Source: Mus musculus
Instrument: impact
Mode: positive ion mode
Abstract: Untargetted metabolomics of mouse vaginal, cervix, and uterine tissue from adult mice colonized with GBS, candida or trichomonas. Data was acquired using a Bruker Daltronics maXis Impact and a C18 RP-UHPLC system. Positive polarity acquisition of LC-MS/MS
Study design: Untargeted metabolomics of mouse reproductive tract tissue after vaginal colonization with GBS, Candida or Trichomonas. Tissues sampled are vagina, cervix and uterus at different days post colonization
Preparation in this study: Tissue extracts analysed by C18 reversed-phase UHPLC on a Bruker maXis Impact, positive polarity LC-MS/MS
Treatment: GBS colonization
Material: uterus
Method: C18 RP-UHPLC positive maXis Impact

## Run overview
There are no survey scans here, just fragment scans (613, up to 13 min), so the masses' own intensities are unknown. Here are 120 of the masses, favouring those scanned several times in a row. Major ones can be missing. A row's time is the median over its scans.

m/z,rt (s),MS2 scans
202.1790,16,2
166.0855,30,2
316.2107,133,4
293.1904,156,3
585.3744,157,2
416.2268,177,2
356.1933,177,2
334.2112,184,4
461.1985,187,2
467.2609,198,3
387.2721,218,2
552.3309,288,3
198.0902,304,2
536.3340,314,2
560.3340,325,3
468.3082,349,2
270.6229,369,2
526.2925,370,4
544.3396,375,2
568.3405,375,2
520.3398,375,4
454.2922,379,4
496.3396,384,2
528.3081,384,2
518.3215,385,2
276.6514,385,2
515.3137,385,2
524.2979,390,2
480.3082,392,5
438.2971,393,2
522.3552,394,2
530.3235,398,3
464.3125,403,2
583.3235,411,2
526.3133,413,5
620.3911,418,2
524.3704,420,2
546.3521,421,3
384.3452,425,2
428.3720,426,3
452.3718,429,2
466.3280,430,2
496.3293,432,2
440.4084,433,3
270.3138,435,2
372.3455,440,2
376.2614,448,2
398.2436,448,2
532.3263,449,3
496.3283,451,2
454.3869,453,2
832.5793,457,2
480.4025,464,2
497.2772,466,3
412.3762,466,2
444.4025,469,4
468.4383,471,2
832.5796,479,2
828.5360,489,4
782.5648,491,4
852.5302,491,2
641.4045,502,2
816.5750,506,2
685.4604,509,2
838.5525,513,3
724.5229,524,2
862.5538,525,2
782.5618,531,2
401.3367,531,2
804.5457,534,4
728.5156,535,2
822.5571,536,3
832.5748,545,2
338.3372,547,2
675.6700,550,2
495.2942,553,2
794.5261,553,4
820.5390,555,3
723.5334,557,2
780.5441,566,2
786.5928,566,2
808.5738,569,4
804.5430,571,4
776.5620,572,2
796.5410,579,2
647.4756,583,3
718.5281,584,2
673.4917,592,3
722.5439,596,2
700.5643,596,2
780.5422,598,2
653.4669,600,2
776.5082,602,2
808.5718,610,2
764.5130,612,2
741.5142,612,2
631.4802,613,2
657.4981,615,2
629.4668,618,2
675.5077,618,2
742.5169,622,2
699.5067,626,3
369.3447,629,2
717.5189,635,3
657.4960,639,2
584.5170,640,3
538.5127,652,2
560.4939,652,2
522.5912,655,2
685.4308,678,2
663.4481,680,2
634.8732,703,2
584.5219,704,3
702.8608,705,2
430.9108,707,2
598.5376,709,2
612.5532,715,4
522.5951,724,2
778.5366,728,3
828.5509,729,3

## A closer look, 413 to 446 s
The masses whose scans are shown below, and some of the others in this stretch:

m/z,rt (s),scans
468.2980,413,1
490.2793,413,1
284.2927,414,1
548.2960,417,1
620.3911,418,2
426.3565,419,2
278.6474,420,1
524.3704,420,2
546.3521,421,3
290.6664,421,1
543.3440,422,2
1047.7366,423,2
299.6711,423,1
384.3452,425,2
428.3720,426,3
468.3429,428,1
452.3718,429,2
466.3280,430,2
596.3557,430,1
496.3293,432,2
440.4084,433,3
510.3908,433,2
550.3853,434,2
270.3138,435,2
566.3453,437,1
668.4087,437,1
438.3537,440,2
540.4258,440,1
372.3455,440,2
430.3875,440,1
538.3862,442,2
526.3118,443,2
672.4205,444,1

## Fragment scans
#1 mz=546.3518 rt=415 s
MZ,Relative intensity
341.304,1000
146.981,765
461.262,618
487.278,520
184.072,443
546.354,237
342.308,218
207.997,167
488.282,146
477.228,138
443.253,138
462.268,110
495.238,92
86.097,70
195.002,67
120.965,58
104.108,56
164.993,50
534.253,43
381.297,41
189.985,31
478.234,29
Likely the lipid LPC 18:0 (C26H54NO7P, [M+Na]+).
Peaks: 86.097: C5H12N+; 104.108: C5H14NO+; 146.981: C2H5NaO4P+; 164.993: C2H7NaO5P+; 195.002: C3H9NaO6P+; 207.997: C3H8NNaO6P+; 341.304: C21H41O3+; 443.253: C21H41NaO6P+; 461.262: C21H43NaO7P+ loss of C5H11N; 487.278: C23H45NaO7P+ loss of C3H9N; 546.354: C26H54NNaO7P+ (precursor)

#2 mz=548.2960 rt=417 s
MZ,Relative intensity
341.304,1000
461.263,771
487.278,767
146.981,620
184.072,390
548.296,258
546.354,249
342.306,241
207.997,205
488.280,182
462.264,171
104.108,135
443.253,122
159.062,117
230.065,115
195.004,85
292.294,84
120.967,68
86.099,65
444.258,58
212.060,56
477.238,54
A weak lead: LPS 18:0, C24H48NO9P, [M+Na]+.
Peaks: 104.108: C5H14NO+; 146.981: C2H5NaO4P+; 159.062: C5H12NaO4+; 207.997: C3H8NNaO6P+; 341.304: C21H41O3+; 487.278: C23H45NaO7P+ loss of CH3NO2; 548.296: C24H48NNaO9P+ (precursor)

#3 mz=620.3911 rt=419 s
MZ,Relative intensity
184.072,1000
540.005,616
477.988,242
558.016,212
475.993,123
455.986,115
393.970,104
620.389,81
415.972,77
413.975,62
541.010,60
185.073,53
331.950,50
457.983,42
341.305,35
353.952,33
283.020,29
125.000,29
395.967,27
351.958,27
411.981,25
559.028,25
Ion formula probably C31H59NO9P+.

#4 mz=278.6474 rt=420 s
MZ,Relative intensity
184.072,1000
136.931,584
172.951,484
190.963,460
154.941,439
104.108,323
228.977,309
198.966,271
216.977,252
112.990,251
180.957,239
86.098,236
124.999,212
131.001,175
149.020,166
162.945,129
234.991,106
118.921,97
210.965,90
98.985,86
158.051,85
No annotation.

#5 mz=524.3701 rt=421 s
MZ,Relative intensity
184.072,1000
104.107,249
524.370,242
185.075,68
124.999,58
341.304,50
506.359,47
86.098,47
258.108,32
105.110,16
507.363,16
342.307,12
Comes out with scan 1, and the two masses fit one molecule, C26H54NO7P, as [M+Na]+ there and [M+H]+ here. Level 3: LPC 18:0 | C26H54NO7P | [M+H]+.
Peaks: 104.107: C5H14NO+; 124.999: C2H6O4P+; 341.304: C21H41O3+; 506.359: C26H53NO6P+ loss of H2O; 524.370: C26H55NO7P+ (precursor)

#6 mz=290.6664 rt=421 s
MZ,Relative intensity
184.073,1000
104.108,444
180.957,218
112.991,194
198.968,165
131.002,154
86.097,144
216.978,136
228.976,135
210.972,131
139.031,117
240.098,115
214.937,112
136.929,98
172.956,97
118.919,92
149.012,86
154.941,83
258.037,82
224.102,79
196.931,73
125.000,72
Small ions: 86.097 C5H12N+.

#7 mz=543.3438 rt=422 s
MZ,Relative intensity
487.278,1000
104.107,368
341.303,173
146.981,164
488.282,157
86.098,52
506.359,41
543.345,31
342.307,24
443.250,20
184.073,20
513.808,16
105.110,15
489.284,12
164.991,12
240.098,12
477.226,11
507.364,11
Ion formula probably C24H52N2O9P+. Another ion of the same compound would help confirm this.
Peaks: 104.107: C5H14NO+; 341.303: C21H41O3+; 487.278: C20H44N2O9P+ loss of C4H8; 543.345: C24H52N2O9P+ (precursor)

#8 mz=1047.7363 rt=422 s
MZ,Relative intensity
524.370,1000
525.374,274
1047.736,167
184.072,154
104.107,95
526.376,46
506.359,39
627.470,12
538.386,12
Comes out with scan 1, and the two masses fit one molecule, C26H54NO7P, as [M+Na]+ there and [2M+H]+ here. That would make the ion C52H109N2O14P2+.

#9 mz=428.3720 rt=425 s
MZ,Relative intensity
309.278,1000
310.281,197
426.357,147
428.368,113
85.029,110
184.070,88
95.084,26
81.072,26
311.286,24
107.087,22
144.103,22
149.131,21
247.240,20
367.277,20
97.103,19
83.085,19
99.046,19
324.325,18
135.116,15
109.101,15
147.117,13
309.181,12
[M]+ of C25H50NO4; a weak lead is CCCCCCCCC=CCCCCCCCC(=O)OCC[N+](C)(CCO)CCO or something close to it.
Peaks: 85.029: C4H5O2+; 309.278: C20H37O2+

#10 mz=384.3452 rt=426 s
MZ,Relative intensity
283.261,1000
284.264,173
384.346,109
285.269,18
Ion formula probably C23H46NO3+.
Peaks: 283.261: C18H35O2+; 384.346: C23H46NO3+ (precursor)

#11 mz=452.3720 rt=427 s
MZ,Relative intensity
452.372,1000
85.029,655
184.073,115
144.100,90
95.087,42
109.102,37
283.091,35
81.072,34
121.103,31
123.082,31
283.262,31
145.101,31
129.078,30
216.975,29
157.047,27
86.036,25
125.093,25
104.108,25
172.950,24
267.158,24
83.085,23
A weak lead: CAR 20:2, C27H50NO4, [M]+.
Peaks: 85.029: C4H5O2+; 109.102: C8H13+; 283.262: C18H35O2+; 452.372: C27H50NO4+ (precursor)

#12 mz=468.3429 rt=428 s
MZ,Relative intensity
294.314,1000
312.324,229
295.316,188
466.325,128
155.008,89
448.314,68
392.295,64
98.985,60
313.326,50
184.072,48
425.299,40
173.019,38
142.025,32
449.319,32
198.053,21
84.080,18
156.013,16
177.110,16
Likely the lipid LPE O-18:0 (C23H50NO6P, [M+H]+).
Peaks: 98.985: H4O4P+; 294.314: C20H40N+; 312.324: C20H42NO+; 392.295: C20H43NO4P+ loss of C3H8O2

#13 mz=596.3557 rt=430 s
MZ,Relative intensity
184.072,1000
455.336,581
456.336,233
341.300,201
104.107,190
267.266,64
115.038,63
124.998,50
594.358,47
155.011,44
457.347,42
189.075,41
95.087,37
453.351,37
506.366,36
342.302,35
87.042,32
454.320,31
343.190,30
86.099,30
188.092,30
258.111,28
Composition C28H55NO10P+; not identified further.
Peaks: 104.107: C5H14NO+; 115.038: C5H7O3+; 155.011: C3H8O5P+; 189.075: C8H13O5+; 267.266: C18H35O+; 455.336: C26H47O6+; 457.347: C26H50O4P+

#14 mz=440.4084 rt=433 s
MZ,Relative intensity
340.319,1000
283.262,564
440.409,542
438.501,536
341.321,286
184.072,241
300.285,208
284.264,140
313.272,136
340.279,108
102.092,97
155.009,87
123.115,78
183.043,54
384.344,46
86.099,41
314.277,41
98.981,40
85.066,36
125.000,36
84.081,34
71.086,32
C27H54NO3+; most likely C27H53NO3 as [M+H]+. No structure assigned. This scan alone may not settle the call.
Peaks: 102.092: C5H12NO+; 283.262: C18H35O2+; 313.272: C19H37O3+; 340.319: C21H42NO2+; 384.344: C23H46NO3+ loss of C4H8; 440.409: C27H54NO3+ (precursor)
Structure candidates for C27H53NO3 [M+H]+, most likely first: CCCCCCCCCCCCCCCC(=O)OCCN1C(C)(C)CC(O)CC1(C)C (in silico): 18%; other: 82%

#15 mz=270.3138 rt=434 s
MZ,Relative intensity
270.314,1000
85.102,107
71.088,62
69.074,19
Ion formula probably C18H40N+. This scan alone may not settle the call.

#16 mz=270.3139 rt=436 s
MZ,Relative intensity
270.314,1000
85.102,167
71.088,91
Composition C18H40N+; not identified further.
Peaks: 85.102: C6H13+; 270.314: C18H40N+ (precursor)

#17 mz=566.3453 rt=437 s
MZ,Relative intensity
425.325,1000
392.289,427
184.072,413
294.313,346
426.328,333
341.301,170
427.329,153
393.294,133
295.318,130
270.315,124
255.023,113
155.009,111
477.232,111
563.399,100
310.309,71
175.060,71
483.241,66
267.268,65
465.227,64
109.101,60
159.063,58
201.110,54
Mass differences fit C2H8NO4P to 425.325. Small ions: 109.101 C8H13+.

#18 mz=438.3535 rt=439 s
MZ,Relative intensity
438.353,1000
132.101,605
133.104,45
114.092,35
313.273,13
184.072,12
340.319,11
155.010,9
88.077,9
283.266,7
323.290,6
C24H49NNaO4+; most likely C24H49NO4 as [M+Na]+. No structure assigned.
Peaks: 114.092: C6H12NO+; 132.101: C6H14NO2+; 438.353: C24H49NNaO4+ (precursor)
Structure candidates for C24H49NO4 [M+Na]+, most likely first: CCCCCCCCCCCCCCCCCC(=O)OCCN(CCO)CCO: 46%; other: 54%

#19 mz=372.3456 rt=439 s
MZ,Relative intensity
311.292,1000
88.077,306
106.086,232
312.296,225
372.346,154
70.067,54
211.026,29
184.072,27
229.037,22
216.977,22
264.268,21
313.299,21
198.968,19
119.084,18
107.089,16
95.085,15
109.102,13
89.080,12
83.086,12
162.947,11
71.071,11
[M+H]+ of C22H45NO3; a weak lead is N,N-bis(2-hydroxyethyl)octadecanamide, CCCCCCCCCCCCCCCCCC(=O)N(CCO)CCO or something close to it. Likely class: Fatty Acyls.
Peaks: 88.077: C4H10NO+; 106.086: C4H12NO2+; 311.292: C20H39O2+ loss of C2H7NO; 372.346: C22H46NO3+ (precursor)
Structure candidates for C22H45NO3 [M+H]+, most likely first: N,N-bis(2-hydroxyethyl)octadecanamide, CCCCCCCCCCCCCCCCCC(=O)N(CCO)CCO: 35%; 2-(2-hydroxyethylamino)ethyl octadecanoate, CCCCCCCCCCCCCCCCCC(=O)OCCNCCO: 4%; other: 61%

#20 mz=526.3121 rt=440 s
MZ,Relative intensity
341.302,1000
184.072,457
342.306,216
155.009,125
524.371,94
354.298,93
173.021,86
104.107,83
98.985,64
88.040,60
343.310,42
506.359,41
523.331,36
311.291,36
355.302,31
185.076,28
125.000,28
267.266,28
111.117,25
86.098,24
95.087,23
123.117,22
A weak lead: LPS 18:0, C24H48NO9P, [M+H]+.
Peaks: 88.040: C3H6NO2+; 98.985: H4O4P+; 104.107: C5H14NO+; 173.021: C3H10O6P+; 341.302: C21H41O3+; 354.298: C21H40NO3+

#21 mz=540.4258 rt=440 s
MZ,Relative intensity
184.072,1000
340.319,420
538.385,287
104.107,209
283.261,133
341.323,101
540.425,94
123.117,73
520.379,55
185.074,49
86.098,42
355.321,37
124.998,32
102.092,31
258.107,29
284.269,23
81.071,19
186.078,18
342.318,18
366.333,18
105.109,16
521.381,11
Small ions: 123.117 C9H15+, 104.107 C5H14NO+. Possible markers: 104.107 (choline).

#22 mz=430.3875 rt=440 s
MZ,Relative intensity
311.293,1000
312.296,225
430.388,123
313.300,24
[M]+ of C25H52NO4; a weak lead is bis(2-hydroxyethyl)-methyl-(2-octadecanoyloxyethyl)azanium, CCCCCCCCCCCCCCCCCC(=O)OCC[N+](C)(CCO)CCO or something close to it.
Peaks: 311.293: C20H39O2+; 430.388: C25H52NO4+ (precursor)

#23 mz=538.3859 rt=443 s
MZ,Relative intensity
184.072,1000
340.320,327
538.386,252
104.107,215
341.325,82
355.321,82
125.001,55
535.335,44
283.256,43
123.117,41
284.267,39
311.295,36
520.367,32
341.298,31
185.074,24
Level 3: LPC 19:0 | C27H56NO7P | [M+H]+.
Peaks: 104.107: C5H14NO+; 123.117: C9H15+; 125.001: C2H6O4P+; 340.320: C21H42NO2+; 355.321: C22H43O3+; 538.386: C27H57NO7P+ (precursor)

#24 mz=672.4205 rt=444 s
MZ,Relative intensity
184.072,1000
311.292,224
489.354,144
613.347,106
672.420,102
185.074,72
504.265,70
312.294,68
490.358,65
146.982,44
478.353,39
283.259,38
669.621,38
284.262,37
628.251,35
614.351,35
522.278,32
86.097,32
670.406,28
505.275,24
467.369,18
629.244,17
Ion formula probably C33H64NNaO9P+.
Peaks: 146.982: C2H5NaO4P+; 311.292: C20H39O2+; 613.347: C30H55NaO9P+ loss of C3H9N; 672.420: C33H64NNaO9P+ (precursor)

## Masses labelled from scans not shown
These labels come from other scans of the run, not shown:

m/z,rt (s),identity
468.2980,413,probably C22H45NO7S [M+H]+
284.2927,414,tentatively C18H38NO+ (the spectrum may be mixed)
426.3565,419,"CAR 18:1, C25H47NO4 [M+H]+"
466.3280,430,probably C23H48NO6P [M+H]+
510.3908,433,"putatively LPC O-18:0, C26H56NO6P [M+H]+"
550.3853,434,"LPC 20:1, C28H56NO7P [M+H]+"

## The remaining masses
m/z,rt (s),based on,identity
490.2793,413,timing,probably [M+Na]+ of the molecule that gives 468.2980 (C22H45NO7S)
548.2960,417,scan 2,"tentatively LPS 18:0, C24H48NO9P [M+Na]+"
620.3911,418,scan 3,tentatively C31H59NO9P+
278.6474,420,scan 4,unknown
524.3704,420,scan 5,"LPC 18:0, C26H54NO7P [M+H]+"
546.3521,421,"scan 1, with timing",probably [M+Na]+ of the molecule that gives 524.3704 (LPC 18:0)
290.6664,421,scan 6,unknown
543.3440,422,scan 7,tentatively C24H52N2O9P+
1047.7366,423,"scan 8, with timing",probably [2M+H]+ of the molecule that gives 524.3704 (LPC 18:0)
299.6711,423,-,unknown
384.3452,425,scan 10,tentatively C23H46NO3+
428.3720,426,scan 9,"tentatively CCCCCCCCC=CCCCCCCCC(=O)OCC[N+](C)(CCO)CCO or an isomer, C25H50NO4 [M]+, usually a lab contaminant"
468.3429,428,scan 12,"likely LPE O-18:0, C23H50NO6P [M+H]+"
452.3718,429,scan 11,"tentatively CAR 20:2, C27H50NO4 [M]+"
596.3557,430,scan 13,C28H55NO10P+
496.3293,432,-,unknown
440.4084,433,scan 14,probably C27H53NO3 [M+H]+
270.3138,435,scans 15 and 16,tentatively C18H40N+
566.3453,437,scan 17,unknown
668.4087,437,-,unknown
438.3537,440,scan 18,probably C24H49NO4 [M+Na]+
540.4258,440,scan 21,unknown
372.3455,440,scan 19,"tentatively N,N-bis(2-hydroxyethyl)octadecanamide or an isomer, C22H45NO3 [M+H]+, usually a lab contaminant"
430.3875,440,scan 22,"tentatively bis(2-hydroxyethyl)-methyl-(2-octadecanoyloxyethyl)azanium or an isomer, C25H52NO4 [M]+, usually a lab contaminant"
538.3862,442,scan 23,"LPC 19:0, C27H56NO7P [M+H]+"
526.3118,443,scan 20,"tentatively LPS 18:0, C24H48NO9P [M+H]+"
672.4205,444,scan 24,tentatively C33H64NNaO9P+

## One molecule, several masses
- At 413 s, 2 masses probably come from one molecule, C22H45NO7S: 468.2980 [M+H]+ and 490.2793 [M+Na]+.
- At 420 s, 3 masses probably come from one molecule, LPC 18:0 (C26H54NO7P): 524.3704 [M+H]+, 546.3521 [M+Na]+ and 1047.7366 [2M+H]+.